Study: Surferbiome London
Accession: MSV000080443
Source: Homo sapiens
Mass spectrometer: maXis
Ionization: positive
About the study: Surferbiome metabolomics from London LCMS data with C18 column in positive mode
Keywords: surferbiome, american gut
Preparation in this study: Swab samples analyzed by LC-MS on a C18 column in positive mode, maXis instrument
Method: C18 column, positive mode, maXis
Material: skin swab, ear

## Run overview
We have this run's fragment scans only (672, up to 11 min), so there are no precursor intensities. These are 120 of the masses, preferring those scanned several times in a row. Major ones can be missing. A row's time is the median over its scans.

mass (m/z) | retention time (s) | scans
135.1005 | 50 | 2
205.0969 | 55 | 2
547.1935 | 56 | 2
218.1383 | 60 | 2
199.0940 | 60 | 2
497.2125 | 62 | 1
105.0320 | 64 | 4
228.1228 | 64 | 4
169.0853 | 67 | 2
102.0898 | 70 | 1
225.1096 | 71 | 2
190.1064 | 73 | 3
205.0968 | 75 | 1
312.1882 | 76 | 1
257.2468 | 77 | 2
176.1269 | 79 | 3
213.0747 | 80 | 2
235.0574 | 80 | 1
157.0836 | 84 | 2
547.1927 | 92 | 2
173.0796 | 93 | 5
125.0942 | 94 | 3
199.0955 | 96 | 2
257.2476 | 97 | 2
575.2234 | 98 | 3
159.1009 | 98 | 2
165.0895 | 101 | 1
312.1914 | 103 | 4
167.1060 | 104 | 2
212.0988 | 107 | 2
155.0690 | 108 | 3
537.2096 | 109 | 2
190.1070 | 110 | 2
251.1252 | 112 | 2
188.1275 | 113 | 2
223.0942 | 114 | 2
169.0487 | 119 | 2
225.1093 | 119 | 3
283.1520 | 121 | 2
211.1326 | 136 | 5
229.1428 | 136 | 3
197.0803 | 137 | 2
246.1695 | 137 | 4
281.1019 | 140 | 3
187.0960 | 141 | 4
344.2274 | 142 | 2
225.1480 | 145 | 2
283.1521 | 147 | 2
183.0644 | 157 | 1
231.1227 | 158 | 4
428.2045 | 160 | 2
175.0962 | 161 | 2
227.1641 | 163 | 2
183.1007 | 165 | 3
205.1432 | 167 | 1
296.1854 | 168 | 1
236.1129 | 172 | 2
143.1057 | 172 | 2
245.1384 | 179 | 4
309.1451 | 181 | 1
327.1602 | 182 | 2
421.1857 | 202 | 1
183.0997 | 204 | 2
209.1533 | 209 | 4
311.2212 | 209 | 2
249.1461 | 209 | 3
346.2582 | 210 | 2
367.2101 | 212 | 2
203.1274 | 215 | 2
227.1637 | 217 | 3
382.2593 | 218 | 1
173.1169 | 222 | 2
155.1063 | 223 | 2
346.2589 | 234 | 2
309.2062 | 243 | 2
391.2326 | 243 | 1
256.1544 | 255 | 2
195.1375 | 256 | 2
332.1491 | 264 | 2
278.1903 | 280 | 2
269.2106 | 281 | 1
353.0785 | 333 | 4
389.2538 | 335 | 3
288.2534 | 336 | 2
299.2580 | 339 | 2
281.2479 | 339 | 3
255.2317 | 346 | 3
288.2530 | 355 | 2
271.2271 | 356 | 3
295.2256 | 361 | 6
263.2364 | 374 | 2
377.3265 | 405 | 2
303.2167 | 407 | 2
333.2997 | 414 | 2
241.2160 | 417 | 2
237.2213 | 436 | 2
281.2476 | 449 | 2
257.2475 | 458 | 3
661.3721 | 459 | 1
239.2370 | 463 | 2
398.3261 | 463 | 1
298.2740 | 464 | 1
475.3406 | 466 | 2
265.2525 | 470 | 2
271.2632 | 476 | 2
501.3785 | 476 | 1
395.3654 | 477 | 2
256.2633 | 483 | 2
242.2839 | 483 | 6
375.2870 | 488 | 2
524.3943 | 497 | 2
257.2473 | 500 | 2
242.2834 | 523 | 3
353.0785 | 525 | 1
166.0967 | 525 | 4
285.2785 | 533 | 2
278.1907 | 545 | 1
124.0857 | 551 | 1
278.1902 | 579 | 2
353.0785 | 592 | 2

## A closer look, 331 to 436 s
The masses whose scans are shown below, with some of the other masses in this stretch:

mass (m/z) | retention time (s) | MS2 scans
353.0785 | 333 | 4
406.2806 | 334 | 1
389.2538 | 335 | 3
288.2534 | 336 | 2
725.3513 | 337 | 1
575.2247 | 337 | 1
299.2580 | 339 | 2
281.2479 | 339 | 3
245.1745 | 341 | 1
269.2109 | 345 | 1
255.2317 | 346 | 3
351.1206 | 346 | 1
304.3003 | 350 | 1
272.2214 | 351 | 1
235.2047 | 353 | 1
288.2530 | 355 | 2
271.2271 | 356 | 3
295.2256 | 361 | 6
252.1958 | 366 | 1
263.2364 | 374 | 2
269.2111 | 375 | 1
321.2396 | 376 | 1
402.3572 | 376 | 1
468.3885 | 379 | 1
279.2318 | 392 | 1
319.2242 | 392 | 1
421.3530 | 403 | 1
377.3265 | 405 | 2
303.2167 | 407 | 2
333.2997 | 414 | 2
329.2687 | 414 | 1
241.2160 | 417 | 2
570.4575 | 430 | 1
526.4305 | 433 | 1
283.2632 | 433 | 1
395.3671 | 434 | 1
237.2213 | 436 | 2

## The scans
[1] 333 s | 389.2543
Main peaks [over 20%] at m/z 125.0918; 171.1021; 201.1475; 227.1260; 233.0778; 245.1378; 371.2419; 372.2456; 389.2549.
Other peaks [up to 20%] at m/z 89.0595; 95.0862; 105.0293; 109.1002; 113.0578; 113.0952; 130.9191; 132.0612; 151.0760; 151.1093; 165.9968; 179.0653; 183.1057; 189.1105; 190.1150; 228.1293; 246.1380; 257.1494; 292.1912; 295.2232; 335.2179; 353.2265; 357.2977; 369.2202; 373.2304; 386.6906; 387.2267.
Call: Ion formula probably C20H37O7+.

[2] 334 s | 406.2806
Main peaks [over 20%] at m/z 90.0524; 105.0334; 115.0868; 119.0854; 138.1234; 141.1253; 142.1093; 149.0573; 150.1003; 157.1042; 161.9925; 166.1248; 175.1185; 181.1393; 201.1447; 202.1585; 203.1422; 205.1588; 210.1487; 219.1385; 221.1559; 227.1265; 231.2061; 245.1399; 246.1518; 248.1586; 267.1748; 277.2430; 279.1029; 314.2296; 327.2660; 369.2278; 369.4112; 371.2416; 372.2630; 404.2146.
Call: Composition C20H40NO7+; not identified further. This scan alone may not settle the call. Some main peaks are unassigned, so the spectrum may be mixed.

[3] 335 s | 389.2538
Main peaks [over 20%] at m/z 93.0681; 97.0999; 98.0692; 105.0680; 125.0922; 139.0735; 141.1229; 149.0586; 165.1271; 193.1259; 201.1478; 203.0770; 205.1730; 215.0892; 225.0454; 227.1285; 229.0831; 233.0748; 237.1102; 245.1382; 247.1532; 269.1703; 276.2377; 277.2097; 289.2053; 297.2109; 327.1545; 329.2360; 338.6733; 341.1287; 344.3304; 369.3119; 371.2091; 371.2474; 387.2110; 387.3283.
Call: Fragments with one fitting formula: 165.1271 C11H17O+, 97.0999 C7H13+.

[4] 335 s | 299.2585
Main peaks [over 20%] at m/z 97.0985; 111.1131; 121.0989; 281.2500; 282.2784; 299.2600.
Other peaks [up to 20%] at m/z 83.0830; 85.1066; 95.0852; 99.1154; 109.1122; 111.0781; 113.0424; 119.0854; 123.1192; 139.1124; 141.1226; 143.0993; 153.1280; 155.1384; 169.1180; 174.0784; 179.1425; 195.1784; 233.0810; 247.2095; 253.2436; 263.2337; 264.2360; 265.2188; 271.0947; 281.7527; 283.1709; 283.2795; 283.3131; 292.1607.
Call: Ion formula probably C18H35O3+. Some main peaks are unassigned, so the spectrum may be mixed.

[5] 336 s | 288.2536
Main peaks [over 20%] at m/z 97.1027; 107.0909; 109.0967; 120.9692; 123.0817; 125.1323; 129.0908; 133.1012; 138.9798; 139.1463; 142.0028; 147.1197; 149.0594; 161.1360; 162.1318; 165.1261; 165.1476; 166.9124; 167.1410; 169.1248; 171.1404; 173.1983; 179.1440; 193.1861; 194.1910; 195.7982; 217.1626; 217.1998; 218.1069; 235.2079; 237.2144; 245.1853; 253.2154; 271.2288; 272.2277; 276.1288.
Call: Ion formula probably C16H34NO3+. Some main peaks are unassigned, so the spectrum may be mixed.

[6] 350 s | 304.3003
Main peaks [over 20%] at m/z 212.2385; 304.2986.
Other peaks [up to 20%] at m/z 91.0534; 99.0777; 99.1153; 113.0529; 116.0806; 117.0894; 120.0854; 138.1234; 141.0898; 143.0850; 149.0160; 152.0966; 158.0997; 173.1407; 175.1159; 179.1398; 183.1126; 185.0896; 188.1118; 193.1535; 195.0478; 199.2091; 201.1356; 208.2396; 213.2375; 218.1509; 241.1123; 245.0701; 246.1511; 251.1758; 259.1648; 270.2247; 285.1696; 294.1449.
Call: Composition C21H38N+; not identified further. This scan alone may not settle the call.

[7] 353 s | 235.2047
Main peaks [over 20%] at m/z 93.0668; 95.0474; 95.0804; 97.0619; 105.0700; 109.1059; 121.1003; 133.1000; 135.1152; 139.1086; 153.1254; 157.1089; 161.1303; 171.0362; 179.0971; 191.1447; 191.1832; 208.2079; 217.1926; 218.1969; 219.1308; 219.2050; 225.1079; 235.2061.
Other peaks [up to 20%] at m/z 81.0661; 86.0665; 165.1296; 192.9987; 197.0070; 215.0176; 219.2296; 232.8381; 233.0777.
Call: Composition C16H27O+; not identified further. This scan alone may not settle the call. Some main peaks are unassigned, so the spectrum may be mixed.

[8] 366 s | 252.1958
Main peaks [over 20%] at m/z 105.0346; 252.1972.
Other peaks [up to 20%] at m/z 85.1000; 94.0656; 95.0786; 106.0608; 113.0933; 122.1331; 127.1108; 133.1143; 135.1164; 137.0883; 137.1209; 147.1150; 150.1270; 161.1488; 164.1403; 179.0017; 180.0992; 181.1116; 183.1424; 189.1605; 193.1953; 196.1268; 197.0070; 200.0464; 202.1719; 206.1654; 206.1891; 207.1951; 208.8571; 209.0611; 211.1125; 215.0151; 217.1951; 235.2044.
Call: Neutral losses: CH2O2 to 206.1891. Fragments with one fitting formula: 150.1270 C10H16N+, 135.1164 C10H15+, 94.0656 C6H8N+, 85.1000 C6H13+.

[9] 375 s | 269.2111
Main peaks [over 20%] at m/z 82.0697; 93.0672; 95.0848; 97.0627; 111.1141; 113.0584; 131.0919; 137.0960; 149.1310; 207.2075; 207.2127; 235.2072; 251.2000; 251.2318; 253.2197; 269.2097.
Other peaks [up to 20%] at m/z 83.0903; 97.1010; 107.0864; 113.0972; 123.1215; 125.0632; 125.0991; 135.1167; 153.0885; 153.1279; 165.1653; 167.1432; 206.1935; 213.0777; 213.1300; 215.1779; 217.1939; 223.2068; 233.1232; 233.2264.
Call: Composition C16H29O3+; not identified further.

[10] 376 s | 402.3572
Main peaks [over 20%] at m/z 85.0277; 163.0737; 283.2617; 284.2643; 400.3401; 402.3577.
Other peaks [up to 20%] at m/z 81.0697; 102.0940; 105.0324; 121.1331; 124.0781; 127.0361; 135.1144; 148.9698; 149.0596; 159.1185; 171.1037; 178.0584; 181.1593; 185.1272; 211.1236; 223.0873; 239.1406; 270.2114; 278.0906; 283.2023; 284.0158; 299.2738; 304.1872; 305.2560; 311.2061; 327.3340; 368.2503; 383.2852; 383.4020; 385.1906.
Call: Ion formula probably C23H48NO4+.

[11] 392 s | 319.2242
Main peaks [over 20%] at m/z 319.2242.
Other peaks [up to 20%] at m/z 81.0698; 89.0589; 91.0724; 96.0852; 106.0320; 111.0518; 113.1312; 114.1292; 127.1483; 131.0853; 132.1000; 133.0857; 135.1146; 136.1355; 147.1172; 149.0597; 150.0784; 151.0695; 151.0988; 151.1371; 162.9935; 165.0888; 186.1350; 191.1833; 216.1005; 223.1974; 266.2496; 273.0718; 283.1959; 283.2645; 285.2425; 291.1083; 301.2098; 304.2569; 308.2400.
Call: Ion formula probably C18H32NaO3+. Another ion of the same compound would help confirm this.

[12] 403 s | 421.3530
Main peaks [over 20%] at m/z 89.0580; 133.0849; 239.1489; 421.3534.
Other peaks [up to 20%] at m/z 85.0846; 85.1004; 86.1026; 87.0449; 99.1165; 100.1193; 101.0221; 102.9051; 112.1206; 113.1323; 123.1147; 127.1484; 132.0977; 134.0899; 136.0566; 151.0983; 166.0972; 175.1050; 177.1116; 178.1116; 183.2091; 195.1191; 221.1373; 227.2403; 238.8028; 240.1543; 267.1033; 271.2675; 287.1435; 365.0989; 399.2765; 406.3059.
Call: Ion C23H49O6+, likely [M+H]+ of C23H48O6; structure open. Class: Organooxygen compounds.
Structure candidates for C23H48O6 [M+H]+, most likely first: 2-[2-[2-[2-(2-tridecoxyethoxy)ethoxy]ethoxy]ethoxy]ethanol, CCCCCCCCCCCCCOCCOCCOCCOCCOCCO (0.46); CC(C)CC(C)CC(C)CC(C)COCCOCCOCCOCCOCCO (0.04); CC(C)CC(C)CCCC(C)CCOCCOCCOCCOCCOCCO (0.03); something else (0.47)
Peak assignments: m/z 85.1004 C6H13+; m/z 99.1165 C7H15+; m/z 101.0221 C4H5O3+; m/z 113.1323 C8H17+; m/z 127.1484 C9H19+; m/z 183.2091 C13H27+; m/z 239.1489 C10H23O6+; m/z 421.3534 C23H49O6+ precursor

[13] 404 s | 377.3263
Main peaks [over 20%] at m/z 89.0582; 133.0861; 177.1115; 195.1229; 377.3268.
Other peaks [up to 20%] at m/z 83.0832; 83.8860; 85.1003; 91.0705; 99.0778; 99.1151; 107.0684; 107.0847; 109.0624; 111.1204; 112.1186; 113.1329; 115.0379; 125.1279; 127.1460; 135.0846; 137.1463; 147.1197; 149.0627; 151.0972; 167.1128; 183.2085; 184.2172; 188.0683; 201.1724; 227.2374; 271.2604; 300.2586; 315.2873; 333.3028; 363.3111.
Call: Ion C21H45O5+, likely [M+H]+ of C21H44O5; structure open. Class: Organooxygen compounds.
Structure candidates for C21H44O5 [M+H]+, most likely first: 2-[2-[2-(2-tridecoxyethoxy)ethoxy]ethoxy]ethanol, CCCCCCCCCCCCCOCCOCCOCCOCCO (0.43); 2-[2-[2-[2-(11-methyldodecoxy)ethoxy]ethoxy]ethoxy]ethanol, CC(C)CCCCCCCCCCOCCOCCOCCOCCO (0.05); something else (0.52)
Peak assignments: m/z 85.1003 C6H13+; m/z 107.0847 C8H11+; m/z 113.1329 C8H17+; m/z 195.1229 C8H19O5+; m/z 227.2374 C15H31O+; m/z 271.2604 C17H35O2+; m/z 363.3111 C20H43O5+; m/z 377.3268 C21H45O5+ precursor

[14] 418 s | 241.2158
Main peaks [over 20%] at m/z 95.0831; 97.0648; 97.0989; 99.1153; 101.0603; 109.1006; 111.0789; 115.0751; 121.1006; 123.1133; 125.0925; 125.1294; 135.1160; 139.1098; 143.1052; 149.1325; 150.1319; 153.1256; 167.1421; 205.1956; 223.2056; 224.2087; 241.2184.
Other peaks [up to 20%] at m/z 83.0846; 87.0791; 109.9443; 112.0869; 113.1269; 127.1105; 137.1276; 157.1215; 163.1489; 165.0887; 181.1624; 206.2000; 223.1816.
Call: Composition C15H29O2+; not identified further. This scan alone may not settle the call. Some main peaks are unassigned, so the spectrum may be mixed.

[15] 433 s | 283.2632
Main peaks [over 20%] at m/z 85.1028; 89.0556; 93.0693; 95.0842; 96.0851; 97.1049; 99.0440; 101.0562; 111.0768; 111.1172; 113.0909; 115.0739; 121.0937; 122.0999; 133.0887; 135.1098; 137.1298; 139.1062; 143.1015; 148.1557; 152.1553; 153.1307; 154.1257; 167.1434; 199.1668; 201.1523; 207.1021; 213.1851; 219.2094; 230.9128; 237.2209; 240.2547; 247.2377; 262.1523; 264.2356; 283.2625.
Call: Composition C18H35O2+; not identified further. Some main peaks are unassigned, so the spectrum may be mixed.

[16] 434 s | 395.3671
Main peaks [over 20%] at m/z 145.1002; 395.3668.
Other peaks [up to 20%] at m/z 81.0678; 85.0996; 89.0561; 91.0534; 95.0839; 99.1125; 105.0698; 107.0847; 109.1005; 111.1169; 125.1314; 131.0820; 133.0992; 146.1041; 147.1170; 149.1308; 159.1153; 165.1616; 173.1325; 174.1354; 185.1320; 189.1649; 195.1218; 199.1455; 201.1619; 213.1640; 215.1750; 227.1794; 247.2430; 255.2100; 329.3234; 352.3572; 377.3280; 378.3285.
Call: Ion formula probably C29H47+. This scan alone may not settle the call.

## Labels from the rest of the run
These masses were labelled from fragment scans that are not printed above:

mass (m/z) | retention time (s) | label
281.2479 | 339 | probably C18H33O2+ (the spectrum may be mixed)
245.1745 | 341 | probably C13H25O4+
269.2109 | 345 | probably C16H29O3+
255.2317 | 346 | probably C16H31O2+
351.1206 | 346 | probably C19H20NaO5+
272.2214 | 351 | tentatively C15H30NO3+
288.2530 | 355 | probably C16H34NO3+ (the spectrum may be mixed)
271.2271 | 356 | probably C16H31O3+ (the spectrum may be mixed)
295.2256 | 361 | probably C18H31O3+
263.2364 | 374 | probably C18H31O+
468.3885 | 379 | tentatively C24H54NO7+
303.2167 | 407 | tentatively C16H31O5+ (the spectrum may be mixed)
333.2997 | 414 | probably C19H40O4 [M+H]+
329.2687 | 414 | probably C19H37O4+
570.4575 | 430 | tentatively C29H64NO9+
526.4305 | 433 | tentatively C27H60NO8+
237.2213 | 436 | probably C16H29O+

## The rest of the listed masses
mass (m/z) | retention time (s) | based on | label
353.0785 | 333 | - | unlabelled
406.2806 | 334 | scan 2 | probably C20H40NO7+ (the spectrum may be mixed)
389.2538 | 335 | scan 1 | tentatively C20H37O7+
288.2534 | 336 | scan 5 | tentatively C16H34NO3+ (the spectrum may be mixed)
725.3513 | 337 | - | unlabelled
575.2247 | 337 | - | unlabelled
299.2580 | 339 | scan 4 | tentatively C18H35O3+ (the spectrum may be mixed)
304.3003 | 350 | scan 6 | probably C21H38N+
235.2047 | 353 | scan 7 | probably C16H27O+ (the spectrum may be mixed)
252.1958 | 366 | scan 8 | unlabelled
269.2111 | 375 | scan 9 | probably C16H29O3+
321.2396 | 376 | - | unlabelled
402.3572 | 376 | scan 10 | tentatively C23H48NO4+
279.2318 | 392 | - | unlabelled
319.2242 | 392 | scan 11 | tentatively C18H32NaO3+
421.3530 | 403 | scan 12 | probably C23H48O6 [M+H]+
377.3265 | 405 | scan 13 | probably C21H44O5 [M+H]+
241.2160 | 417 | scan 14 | probably C15H29O2+ (the spectrum may be mixed)
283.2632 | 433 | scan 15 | probably C18H35O2+ (the spectrum may be mixed)
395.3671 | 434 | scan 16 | tentatively C29H47+